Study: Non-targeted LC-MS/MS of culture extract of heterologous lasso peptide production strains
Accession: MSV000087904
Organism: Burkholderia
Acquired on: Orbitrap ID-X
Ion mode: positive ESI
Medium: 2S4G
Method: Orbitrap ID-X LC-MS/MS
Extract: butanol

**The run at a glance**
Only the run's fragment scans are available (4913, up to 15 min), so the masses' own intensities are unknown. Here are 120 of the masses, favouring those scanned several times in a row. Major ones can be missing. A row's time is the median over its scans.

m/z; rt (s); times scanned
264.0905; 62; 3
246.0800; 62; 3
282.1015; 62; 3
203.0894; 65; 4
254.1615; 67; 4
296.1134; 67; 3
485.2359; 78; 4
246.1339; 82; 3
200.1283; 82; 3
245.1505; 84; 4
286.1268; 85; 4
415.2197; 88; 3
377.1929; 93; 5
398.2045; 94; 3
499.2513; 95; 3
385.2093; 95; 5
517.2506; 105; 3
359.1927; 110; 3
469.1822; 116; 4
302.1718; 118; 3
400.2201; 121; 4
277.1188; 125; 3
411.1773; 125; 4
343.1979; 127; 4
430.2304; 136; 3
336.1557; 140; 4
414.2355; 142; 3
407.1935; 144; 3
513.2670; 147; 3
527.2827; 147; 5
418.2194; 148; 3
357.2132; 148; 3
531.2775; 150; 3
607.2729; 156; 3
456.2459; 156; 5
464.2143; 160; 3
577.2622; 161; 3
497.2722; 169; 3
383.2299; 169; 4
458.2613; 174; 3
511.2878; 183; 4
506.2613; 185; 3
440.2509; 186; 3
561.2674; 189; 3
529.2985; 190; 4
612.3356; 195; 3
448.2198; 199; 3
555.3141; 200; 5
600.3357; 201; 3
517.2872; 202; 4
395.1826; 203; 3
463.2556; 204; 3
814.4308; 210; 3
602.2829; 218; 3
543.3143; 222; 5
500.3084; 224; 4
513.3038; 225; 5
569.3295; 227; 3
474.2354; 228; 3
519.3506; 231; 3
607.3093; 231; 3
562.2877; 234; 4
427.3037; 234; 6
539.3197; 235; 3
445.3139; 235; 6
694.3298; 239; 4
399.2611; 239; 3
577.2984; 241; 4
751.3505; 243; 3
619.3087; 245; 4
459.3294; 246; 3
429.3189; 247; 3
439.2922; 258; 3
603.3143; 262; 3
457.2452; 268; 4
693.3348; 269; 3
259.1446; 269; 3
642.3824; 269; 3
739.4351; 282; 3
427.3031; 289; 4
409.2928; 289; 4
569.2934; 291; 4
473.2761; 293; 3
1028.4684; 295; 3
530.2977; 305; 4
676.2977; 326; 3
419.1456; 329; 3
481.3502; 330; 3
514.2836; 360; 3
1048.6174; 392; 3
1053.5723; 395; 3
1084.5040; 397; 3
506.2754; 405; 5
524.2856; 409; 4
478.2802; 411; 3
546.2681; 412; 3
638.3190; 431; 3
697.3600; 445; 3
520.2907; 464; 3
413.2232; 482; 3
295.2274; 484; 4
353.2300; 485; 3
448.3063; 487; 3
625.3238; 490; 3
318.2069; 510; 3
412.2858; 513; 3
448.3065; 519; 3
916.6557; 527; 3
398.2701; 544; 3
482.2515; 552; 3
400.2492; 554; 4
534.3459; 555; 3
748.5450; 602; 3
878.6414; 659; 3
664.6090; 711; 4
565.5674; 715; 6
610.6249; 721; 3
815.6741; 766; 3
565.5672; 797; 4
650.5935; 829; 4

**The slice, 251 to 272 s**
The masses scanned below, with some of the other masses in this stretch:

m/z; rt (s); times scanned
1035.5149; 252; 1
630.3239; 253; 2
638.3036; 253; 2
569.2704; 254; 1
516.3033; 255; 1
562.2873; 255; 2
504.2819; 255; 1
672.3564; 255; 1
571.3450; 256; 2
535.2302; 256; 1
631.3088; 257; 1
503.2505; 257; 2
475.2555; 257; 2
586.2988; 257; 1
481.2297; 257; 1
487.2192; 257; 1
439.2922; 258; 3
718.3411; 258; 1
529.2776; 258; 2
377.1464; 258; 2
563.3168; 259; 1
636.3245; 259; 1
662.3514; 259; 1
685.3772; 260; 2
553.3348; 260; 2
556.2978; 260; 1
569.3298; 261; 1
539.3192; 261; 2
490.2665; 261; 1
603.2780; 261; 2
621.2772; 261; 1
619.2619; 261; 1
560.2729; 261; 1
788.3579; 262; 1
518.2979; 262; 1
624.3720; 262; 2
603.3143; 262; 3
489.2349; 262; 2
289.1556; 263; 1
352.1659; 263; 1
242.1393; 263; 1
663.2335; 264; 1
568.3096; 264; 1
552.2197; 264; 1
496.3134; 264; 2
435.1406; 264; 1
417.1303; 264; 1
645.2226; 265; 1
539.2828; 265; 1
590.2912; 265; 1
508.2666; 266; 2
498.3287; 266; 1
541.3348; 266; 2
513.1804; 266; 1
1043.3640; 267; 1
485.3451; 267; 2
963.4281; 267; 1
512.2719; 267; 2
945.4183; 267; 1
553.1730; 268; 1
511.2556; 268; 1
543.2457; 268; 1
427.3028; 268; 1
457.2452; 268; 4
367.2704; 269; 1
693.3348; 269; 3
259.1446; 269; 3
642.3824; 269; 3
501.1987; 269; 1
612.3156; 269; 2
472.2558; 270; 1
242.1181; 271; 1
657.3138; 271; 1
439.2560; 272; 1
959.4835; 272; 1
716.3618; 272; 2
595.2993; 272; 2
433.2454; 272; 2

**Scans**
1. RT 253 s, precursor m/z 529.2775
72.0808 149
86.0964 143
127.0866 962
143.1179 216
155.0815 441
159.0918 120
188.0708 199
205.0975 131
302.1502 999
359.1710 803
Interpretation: Ion C26H37N6O6+, likely [M+H]+ of C26H36N6O6; structure open. Confidence 1.00.
Ranked candidates for C26H36N6O6 [M+H]+: CC(N)C(=O)NC(C(=O)NCC(=O)N1CCCC1C(=O)NC(Cc1c[nH]c2ccccc12)C(=O)O)C(C)C (in silico): 0.11 | not listed: 0.89
Peak formulas, by exact mass: 359.1710 C18H23N4O4+ | 302.1502 C16H20N3O3+ | 205.0975 C11H13N2O2+ | 188.0708 C11H10NO2+ | 159.0918 C10H11N2+ | 155.0815 C7H11N2O2+ | 143.1179 C7H15N2O+ | 127.0866 C6H11N2O+ | 86.0964 C5H12N+ | 72.0808 C4H10N+

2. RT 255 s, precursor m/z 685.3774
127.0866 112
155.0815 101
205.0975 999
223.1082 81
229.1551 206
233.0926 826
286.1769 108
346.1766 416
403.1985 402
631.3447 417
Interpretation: Ion C31H53N6O11+, likely [M+H]+ of C31H52N6O11; structure open. A better scan would help confirm this. Confidence 0.80.
Peak formulas, by exact mass: 631.3447 C31H47N6O8+ | 403.1985 C20H27N4O5+ | 346.1766 C18H24N3O4+ | 286.1769 C13H24N3O4+ | 233.0926 C12H13N2O3+ | 229.1551 C11H21N2O3+ | 223.1082 C11H15N2O3+ | 205.0975 C11H13N2O2+ | 155.0815 C7H11N2O2+ | 127.0866 C6H11N2O+

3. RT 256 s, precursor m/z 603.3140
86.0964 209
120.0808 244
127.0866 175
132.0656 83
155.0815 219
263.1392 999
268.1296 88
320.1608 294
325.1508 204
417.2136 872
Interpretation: Ion C29H43N6O8+, likely [M+H]+ of C29H42N6O8; structure open. Confidence 0.97.
Peak formulas, by exact mass: 417.2136 C21H29N4O5+ | 325.1508 C14H21N4O5+ | 320.1608 C16H22N3O4+ | 268.1296 C12H18N3O4+ | 263.1392 C14H19N2O3+ | 155.0815 C7H11N2O2+ | 132.0656 C5H10NO3+ | 127.0866 C6H11N2O+ | 120.0808 C8H10N+ | 86.0964 C5H12N+

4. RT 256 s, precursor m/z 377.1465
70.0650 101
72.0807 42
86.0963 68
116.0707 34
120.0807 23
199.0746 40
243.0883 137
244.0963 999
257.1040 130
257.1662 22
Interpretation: Tentative formulas, best first: C17H21N4O6+, score 0.57. If right, neutral C17H20N4O6, [M+H]+. If C17H21N4O6+: assigned product ions: 257.1040 C13H13N4O2+, 244.0963 C14H14NO3+, 243.0883 C12H11N4O2+, 199.0746 C13H11O2+, 86.0963 C5H12N+, 72.0807 C4H10N+, 70.0650 C4H8N+. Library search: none.

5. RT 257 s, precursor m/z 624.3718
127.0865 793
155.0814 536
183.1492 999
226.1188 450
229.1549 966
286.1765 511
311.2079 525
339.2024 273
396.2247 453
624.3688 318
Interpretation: Ion C29H50N7O8+, likely [M+H]+ of C29H49N7O8; structure open. Confidence 0.98. Class: Polypeptides.
Peak formulas, by exact mass: 624.3688 C29H50N7O8+ precursor | 396.2247 C18H30N5O5+ | 311.2079 C15H27N4O3+ | 229.1549 C11H21N2O3+ | 226.1188 C10H16N3O3+ | 183.1492 C10H19N2O+ | 155.0814 C7H11N2O2+ | 127.0865 C6H11N2O+

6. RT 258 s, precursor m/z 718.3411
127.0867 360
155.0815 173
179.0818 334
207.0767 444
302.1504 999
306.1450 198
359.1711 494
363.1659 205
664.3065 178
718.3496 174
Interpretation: By mass alone: 155.0815 C7H11N2O2+, 127.0867 C6H11N2O+. No confident formula. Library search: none.

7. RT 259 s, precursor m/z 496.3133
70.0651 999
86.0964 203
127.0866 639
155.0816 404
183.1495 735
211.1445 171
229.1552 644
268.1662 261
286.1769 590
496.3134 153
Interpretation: Ion C24H42N5O6+, likely [M+H]+ of C24H41N5O6; structure open. Confidence 0.99.
Peak formulas, by exact mass: 496.3134 C24H42N5O6+ precursor | 286.1769 C13H24N3O4+ | 268.1662 C13H22N3O3+ | 229.1552 C11H21N2O3+ | 211.1445 C11H19N2O2+ | 183.1495 C10H19N2O+ | 155.0816 C7H11N2O2+ | 127.0866 C6H11N2O+ | 86.0964 C5H12N+ | 70.0651 C4H8N+

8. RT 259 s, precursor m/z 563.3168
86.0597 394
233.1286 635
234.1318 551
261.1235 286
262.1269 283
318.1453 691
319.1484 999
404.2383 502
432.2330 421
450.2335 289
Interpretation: Ion C25H44N6NaO7+, likely [M+Na]+ of C25H44N6O7; structure open. Another ion of the same compound would help confirm this. Confidence 0.92.
Peak formulas, by exact mass: 318.1453 C16H20N3O4+ | 261.1235 C14H17N2O3+ | 234.1318 C9H17N5NaO+ | 233.1286 C13H17N2O2+ | 86.0597 C4H8NO+

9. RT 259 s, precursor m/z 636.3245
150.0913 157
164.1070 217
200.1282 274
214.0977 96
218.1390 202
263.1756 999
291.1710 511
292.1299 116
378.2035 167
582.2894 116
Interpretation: By mass alone: 164.1070 C10H14NO+, 150.0913 C9H12NO+. No confident formula. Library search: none.

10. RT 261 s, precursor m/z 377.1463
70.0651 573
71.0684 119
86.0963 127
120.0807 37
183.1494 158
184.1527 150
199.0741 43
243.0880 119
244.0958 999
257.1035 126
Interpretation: By mass alone: 86.0963 C5H12N+, 70.0651 C4H8N+. Tentative formulas, best first: C17H21N4O6+, score 0.28. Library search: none.

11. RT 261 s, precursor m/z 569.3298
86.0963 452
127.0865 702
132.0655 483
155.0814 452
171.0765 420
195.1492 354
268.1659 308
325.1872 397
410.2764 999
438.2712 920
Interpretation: Ion C26H45N6O8+, likely [M+H]+ of C26H44N6O8; structure open. Confidence 0.98.
Peak formulas, by exact mass: 438.2712 C21H36N5O5+ | 325.1872 C15H25N4O4+ | 268.1659 C13H22N3O3+ | 195.1492 C11H19N2O+ | 171.0765 C7H11N2O3+ | 155.0814 C7H11N2O2+ | 132.0655 C5H10NO3+ | 127.0865 C6H11N2O+ | 86.0963 C5H12N+

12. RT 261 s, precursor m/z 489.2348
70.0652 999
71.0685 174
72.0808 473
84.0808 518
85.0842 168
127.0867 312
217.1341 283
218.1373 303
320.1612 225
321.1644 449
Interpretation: [M+H]+ of C24H32N4O7; best candidate, uncertain: Cepaciachelin, NCCCCNC(=O)C(CCCCNC(=O)c1cccc(O)c1O)NC(=O)c1cccc(O)c1O. A better scan would help confirm this. Confidence 0.68.
Ranked candidates for C24H32N4O7 [M+H]+: Cepaciachelin, NCCCCNC(=O)C(CCCCNC(=O)c1cccc(O)c1O)NC(=O)c1cccc(O)c1O: 0.68 | not listed: 0.32
Peak formulas, by exact mass: 320.1612 C16H22N3O4+ | 217.1341 C13H17N2O+ | 127.0867 C6H11N2O+ | 84.0808 C5H10N+ | 72.0808 C4H10N+ | 70.0652 C4H8N+

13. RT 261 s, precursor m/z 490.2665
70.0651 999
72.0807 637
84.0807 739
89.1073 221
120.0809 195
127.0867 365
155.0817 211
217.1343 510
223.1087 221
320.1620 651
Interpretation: Ion C24H36N5O6+, likely [M+H]+ of C24H35N5O6; structure open. Confidence 1.00.
Peak formulas, by exact mass: 320.1620 C18H24O5+• | 223.1087 C11H15N2O3+ | 217.1343 C13H17N2O+ | 155.0817 C7H11N2O2+ | 127.0867 C6H11N2O+ | 120.0809 C8H10N+ | 89.1073 C4H13N2+ | 84.0807 C5H10N+ | 72.0807 C4H10N+ | 70.0651 C4H8N+

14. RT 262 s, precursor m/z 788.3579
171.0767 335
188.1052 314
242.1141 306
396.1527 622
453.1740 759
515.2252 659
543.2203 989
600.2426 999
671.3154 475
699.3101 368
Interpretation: By mass alone: 171.0767 C7H11N2O3+. No confident formula. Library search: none.

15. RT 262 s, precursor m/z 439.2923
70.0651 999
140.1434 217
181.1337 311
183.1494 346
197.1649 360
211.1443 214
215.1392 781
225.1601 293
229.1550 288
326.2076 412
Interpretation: Ion C22H39N4O5+, likely [M+H]+ of C22H38N4O5; structure open. Confidence 0.94.
Peak formulas, by exact mass: 326.2076 C16H28N3O4+ | 229.1550 C11H21N2O3+ | 225.1601 C12H21N2O2+ | 215.1392 C10H19N2O3+ | 211.1443 C11H19N2O2+ | 197.1649 C11H21N2O+ | 183.1494 C10H19N2O+ | 181.1337 C10H17N2O+ | 140.1434 C9H18N+ | 70.0651 C4H8N+

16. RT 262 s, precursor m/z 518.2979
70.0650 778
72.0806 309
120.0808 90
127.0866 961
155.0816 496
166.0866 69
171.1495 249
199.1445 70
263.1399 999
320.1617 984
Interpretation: Ion C26H40N5O6+, likely [M+H]+ of C26H39N5O6; structure open. Confidence 0.99.
Ranked candidates for C26H39N5O6 [M+H]+: CC(C)C(N)C(=O)NC(C(=O)NCC(=O)N1CCCC1C(=O)NC(Cc1ccccc1)C(=O)O)C(C)C (in silico): 0.18 | not listed: 0.82
Peak formulas, by exact mass: 263.1399 C14H19N2O3+ | 199.1445 C10H19N2O2+ | 171.1495 C9H19N2O+ | 166.0866 C9H12NO2+ | 155.0816 C7H11N2O2+ | 127.0866 C6H11N2O+ | 120.0808 C8H10N+ | 72.0806 C4H10N+ | 70.0650 C4H8N+

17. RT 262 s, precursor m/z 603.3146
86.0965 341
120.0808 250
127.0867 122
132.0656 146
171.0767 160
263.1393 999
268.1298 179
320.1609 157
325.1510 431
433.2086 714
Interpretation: Ion C29H43N6O8+, likely [M+H]+ of C29H42N6O8; structure open. Confidence 0.96.
Peak formulas, by exact mass: 433.2086 C21H29N4O6+ | 325.1510 C14H21N4O5+ | 320.1609 C16H22N3O4+ | 268.1298 C12H18N3O4+ | 263.1393 C14H19N2O3+ | 171.0767 C7H11N2O3+ | 132.0656 C5H10NO3+ | 127.0867 C6H11N2O+ | 120.0808 C8H10N+ | 86.0965 C5H12N+

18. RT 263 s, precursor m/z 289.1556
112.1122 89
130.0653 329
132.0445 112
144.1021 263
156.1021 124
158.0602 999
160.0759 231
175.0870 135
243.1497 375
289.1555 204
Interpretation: Ion C16H21N2O3+, likely [M+H]+ of C16H20N2O3; structure open. Confidence 0.81.
Peak formulas, by exact mass: 289.1555 C16H21N2O3+ precursor | 243.1497 C15H19N2O+ | 175.0870 C10H11N2O+ | 160.0759 C10H10NO+ | 158.0602 C10H8NO+ | 156.1021 C8H14NO2+ | 144.1021 C7H14NO2+ | 132.0445 C8H6NO+ | 130.0653 C9H8N+ | 112.1122 C7H14N+

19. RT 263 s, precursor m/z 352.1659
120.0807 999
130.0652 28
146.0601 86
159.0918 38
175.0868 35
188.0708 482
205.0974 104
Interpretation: Putatively H-phe-trp-oh (C20H21N3O3, [M+H]+): NC(Cc1ccccc1)C(=O)NC(Cc1c[nH]c2ccccc12)C(=O)O.
Peak formulas, by exact mass: 205.0974 C11H13N2O2+ (piece *NC(Cc1c[nH]c2ccccc12)C(=O)O) | 188.0708 C11H10NO2+ (piece *C(Cc1c[nH]c2ccccc12)C(=O)O) | 175.0868 C10H11N2O+ | 159.0918 C10H11N2+ tryptophan immonium | 146.0601 C9H8NO+ | 130.0652 C9H8N+ indolylmethyl (quinolinium) | 120.0807 C8H10N+ phenylalanine immonium

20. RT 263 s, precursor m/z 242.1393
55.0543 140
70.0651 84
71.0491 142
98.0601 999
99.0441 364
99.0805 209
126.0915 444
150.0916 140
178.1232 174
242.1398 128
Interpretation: Ion formula C12H20NO4+; adduct and structure open. Confidence 1.00.
Peak formulas, by exact mass: 242.1398 C12H20NO4+ precursor | 178.1232 C11H16NO+ | 150.0916 C9H12NO+ | 126.0915 C7H12NO+ | 99.0805 C6H11O+ | 99.0441 C5H7O2+ | 98.0601 C5H8NO+ | 71.0491 C4H7O+ | 70.0651 C4H8N+ | 55.0543 C4H7+

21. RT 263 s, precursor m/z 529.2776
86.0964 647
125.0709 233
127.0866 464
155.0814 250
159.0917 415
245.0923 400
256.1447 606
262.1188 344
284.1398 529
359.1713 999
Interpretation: Ion C26H37N6O6+, likely [M+H]+ of C26H36N6O6; structure open. Confidence 0.93.
Ranked candidates for C26H36N6O6 [M+H]+: CCC(C)C(NC(=O)CN)C(=O)N1CCCC1C(=O)NC(Cc1c[nH]c2ccccc12)C(=O)NCC(=O)O (in silico): 0.07 | CC(C)CC(NC(=O)CN)C(=O)N1CCCC1C(=O)NC(Cc1c[nH]c2ccccc12)C(=O)NCC(=O)O (in silico): 0.07 | not listed: 0.86
Peak formulas, by exact mass: 359.1713 C18H23N4O4+ | 284.1398 C16H18N3O2+ | 262.1188 C13H16N3O3+ | 256.1447 C15H18N3O+ | 245.0923 C13H13N2O3+ | 159.0917 C10H11N2+ | 155.0814 C7H11N2O2+ | 127.0866 C6H11N2O+ | 125.0709 C6H9N2O+ | 86.0964 C5H12N+

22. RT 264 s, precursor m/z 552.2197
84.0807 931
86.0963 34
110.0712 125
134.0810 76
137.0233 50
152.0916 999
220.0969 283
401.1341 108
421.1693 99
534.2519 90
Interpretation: By mass alone: 134.0810 C5H12NO3+, 110.0712 C5H8N3+, 84.0807 C5H10N+. Tentative formulas, best first: C25H34N3O11+, score 0.32. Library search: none.

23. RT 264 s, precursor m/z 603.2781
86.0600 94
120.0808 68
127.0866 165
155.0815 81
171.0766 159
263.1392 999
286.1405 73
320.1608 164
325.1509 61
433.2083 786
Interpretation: By mass alone: 171.0766 C7H11N2O3+, 155.0815 C7H11N2O2+, 127.0866 C6H11N2O+, 120.0808 C8H10N+, 86.0600 C4H8NO+. Tentative formulas, best first: C28H39N6O9+, score 0.20. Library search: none.

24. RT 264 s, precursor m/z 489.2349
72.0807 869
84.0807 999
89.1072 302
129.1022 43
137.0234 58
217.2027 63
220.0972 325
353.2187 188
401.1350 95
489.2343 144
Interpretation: [M+H]+ of C24H32N4O7, probably Cepaciachelin, NCCCCNC(=O)C(CCCCNC(=O)c1cccc(O)c1O)NC(=O)c1cccc(O)c1O. Confidence 0.73. Class: Benzene and substituted derivatives.
Ranked candidates for C24H32N4O7 [M+H]+: Cepaciachelin, NCCCCNC(=O)C(CCCCNC(=O)c1cccc(O)c1O)NC(=O)c1cccc(O)c1O: 0.73 | not listed: 0.27
Peak formulas, by exact mass: 489.2343 C24H33N4O7+ precursor | 401.1350 C20H21N2O7+ (piece *C(=O)C(CCCCNC(=O)c1cccc(O)c1O)NC(=O)c1cccc(O)c1O) | 353.2187 C17H29N4O4+ | 220.0972 C12H14NO3+ | 217.2027 C10H25N4O+ | 137.0234 C7H5O3+ (piece *C(=O)c1cccc(O)c1O) | 129.1022 C6H13N2O+ | 89.1072 C4H13N2+ (piece *NCCCCN) | 84.0807 C5H10N+ | 72.0807 C4H10N+ (piece *CCCCN)

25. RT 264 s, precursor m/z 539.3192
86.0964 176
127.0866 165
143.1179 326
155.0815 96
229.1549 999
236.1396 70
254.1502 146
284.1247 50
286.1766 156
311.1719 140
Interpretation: Ion C25H43N6O7+, likely [M+H]+ of C25H42N6O7; structure open. Confidence 0.98.
Peak formulas, by exact mass: 311.1719 C14H23N4O4+ | 286.1766 C13H24N3O4+ | 284.1247 C12H18N3O5+ | 254.1502 C12H20N3O3+ | 236.1396 C12H18N3O2+ | 229.1549 C11H21N2O3+ | 155.0815 C7H11N2O2+ | 143.1179 C7H15N2O+ | 127.0866 C6H11N2O+ | 86.0964 C5H12N+

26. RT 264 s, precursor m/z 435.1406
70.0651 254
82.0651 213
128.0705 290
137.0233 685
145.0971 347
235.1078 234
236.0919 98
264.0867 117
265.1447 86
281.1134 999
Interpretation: Ion C20H23N2O9+, likely [M+H]+ of C20H22N2O9; structure open. Confidence 1.00.
Peak formulas, by exact mass: 281.1134 C13H17N2O5+ | 264.0867 C13H14NO5+ | 236.0919 C12H14NO4+ | 235.1078 C12H15N2O3+ | 145.0971 C6H13N2O2+ | 137.0233 C7H5O3+ | 128.0705 C6H10NO2+ | 82.0651 C5H8N+ | 70.0651 C4H8N+

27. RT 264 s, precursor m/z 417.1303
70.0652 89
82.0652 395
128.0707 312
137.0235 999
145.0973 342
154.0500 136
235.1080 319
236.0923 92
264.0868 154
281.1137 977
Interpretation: Comes out with scan 26, and the two masses fit one molecule, C20H22N2O9, as [M+H]+ there and [M+H-H2O]+ here. So this ion is probably C20H21N2O8+.
Peak formulas, by exact mass: 281.1137 C13H17N2O5+ | 264.0868 C13H14NO5+ | 236.0923 C12H14NO4+ | 235.1080 C12H15N2O3+ | 154.0500 C7H8NO3+ | 145.0973 C6H13N2O2+ | 137.0235 C7H5O3+ | 128.0707 C6H10NO2+ | 82.0652 C5H8N+ | 70.0652 C4H8N+

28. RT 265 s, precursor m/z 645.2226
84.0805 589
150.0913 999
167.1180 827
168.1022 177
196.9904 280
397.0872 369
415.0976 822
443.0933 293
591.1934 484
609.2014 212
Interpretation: Precursor loses 2 H2O to 609.2014. By mass alone: 168.1022 C9H14NO2+, 167.1180 C9H15N2O+, 150.0913 C9H12NO+, 84.0805 C5H10N+. No confident formula. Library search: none.

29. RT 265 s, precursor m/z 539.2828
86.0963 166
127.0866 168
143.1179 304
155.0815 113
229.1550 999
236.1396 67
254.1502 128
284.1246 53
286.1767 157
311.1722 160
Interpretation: By mass alone: 155.0815 C7H11N2O2+, 143.1179 C7H15N2O+, 127.0866 C6H11N2O+, 86.0963 C5H12N+. Tentative formulas, best first: C24H39N6O8+, score 0.23. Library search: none.

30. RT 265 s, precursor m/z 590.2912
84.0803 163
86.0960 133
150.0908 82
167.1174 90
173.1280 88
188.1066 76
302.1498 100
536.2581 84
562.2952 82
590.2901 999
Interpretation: Precursor loses CO to 562.2952, 3 H2O to 536.2581. By mass alone: 86.0960 C5H12N+, 84.0803 C5H10N+. No confident formula. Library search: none.

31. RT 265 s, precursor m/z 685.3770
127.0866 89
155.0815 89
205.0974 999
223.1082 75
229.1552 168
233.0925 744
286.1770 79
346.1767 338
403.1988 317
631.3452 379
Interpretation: Precursor loses 3 H2O to 631.3452. By mass alone: 155.0815 C7H11N2O2+, 127.0866 C6H11N2O+. No confident formula. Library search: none.

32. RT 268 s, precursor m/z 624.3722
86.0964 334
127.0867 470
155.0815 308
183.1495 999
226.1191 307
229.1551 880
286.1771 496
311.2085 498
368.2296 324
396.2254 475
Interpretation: Ion C29H50N7O8+, likely [M+H]+ of C29H49N7O8; structure open. Confidence 0.98. Class: Polypeptides.
Peak formulas, by exact mass: 311.2085 C15H27N4O3+ | 229.1551 C11H21N2O3+ | 226.1191 C10H16N3O3+ | 183.1495 C10H19N2O+ | 155.0815 C7H11N2O2+ | 127.0867 C6H11N2O+ | 86.0964 C5H12N+

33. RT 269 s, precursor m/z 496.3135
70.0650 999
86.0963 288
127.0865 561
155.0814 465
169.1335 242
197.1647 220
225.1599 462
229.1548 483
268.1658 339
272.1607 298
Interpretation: Ion C24H42N5O6+, likely [M+H]+ of C24H41N5O6; structure open. Confidence 0.97.
Peak formulas, by exact mass: 272.1607 C12H22N3O4+ | 268.1658 C13H22N3O3+ | 229.1548 C11H21N2O3+ | 225.1599 C12H21N2O2+ | 197.1647 C11H21N2O+ | 169.1335 C9H17N2O+ | 155.0814 C7H11N2O2+ | 127.0865 C6H11N2O+ | 86.0963 C5H12N+ | 70.0650 C4H8N+

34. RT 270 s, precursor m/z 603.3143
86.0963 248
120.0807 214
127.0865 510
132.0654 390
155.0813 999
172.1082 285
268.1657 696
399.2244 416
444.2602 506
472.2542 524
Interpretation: Ion C29H43N6O8+, likely [M+H]+ of C29H42N6O8; structure open. Confidence 0.93.
Peak formulas, by exact mass: 472.2542 C24H34N5O5+ | 399.2244 C18H31N4O6+ | 268.1657 C13H22N3O3+ | 172.1082 C7H14N3O2+ | 155.0813 C7H11N2O2+ | 132.0654 C5H10NO3+ | 127.0865 C6H11N2O+ | 120.0807 C8H10N+ | 86.0963 C5H12N+

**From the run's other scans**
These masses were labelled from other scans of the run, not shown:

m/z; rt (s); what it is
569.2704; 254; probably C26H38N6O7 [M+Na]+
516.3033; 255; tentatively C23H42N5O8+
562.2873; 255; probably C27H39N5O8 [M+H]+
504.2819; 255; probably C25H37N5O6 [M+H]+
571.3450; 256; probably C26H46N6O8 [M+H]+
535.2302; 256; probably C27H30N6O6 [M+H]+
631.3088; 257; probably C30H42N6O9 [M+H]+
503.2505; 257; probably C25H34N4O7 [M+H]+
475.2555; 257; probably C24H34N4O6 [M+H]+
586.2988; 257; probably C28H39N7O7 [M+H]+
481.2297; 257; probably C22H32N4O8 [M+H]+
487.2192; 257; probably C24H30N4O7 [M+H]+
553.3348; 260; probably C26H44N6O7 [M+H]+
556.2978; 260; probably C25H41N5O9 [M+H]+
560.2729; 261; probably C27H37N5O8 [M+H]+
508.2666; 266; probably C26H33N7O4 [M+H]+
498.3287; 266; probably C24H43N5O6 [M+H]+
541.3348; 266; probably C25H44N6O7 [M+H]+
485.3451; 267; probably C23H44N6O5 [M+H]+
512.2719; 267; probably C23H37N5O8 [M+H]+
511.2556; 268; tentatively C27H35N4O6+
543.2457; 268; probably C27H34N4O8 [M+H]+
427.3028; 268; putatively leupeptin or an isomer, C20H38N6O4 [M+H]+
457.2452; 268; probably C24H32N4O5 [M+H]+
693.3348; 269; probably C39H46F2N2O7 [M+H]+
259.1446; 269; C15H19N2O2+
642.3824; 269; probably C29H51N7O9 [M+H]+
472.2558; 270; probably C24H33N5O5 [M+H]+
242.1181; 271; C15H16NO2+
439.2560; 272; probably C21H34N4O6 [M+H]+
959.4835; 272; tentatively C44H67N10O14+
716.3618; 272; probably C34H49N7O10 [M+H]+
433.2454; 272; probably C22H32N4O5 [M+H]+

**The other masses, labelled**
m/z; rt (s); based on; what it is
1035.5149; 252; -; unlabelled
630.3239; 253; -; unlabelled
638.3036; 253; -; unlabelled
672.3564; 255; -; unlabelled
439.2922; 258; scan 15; probably C22H38N4O5 [M+H]+
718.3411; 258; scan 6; unlabelled
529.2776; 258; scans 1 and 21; probably C26H36N6O6 [M+H]+
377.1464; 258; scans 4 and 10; unlabelled
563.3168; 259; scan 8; probably C25H44N6O7 [M+Na]+
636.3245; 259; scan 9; unlabelled
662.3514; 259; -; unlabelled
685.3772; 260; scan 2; probably C31H52N6O11 [M+H]+
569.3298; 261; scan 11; probably C26H44N6O8 [M+H]+
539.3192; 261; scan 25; probably C25H42N6O7 [M+H]+
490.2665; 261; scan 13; probably C24H35N5O6 [M+H]+
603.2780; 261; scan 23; unlabelled
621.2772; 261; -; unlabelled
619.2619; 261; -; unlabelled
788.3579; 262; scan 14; unlabelled
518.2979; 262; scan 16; probably C26H39N5O6 [M+H]+
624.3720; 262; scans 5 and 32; probably C29H49N7O8 [M+H]+
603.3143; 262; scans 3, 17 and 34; probably C29H42N6O8 [M+H]+
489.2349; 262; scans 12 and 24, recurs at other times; likely Cepaciachelin, C24H32N4O7 [M+H]+ (perhaps background, or a peak's tail)
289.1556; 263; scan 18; probably C16H20N2O3 [M+H]+
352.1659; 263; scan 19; putatively H-phe-trp-oh, C20H21N3O3 [M+H]+
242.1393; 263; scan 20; C12H20NO4+
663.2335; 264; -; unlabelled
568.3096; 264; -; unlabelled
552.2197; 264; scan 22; unlabelled
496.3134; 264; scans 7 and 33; probably C24H41N5O6 [M+H]+
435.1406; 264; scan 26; probably C20H22N2O9 [M+H]+
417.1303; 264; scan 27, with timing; probably [M+H-H2O]+ of the molecule that gives 435.1406 (C20H22N2O9)
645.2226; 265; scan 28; unlabelled
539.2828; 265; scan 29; unlabelled
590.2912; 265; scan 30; unlabelled
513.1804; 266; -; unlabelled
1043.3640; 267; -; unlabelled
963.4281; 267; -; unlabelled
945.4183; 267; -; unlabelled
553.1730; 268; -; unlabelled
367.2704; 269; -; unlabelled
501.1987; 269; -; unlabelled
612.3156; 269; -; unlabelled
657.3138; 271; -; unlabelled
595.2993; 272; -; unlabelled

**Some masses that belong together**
- At 264 s, 2 masses probably come from one molecule, C20H22N2O9: 435.1406 [M+H]+ and 417.1303 [M+H-H2O]+.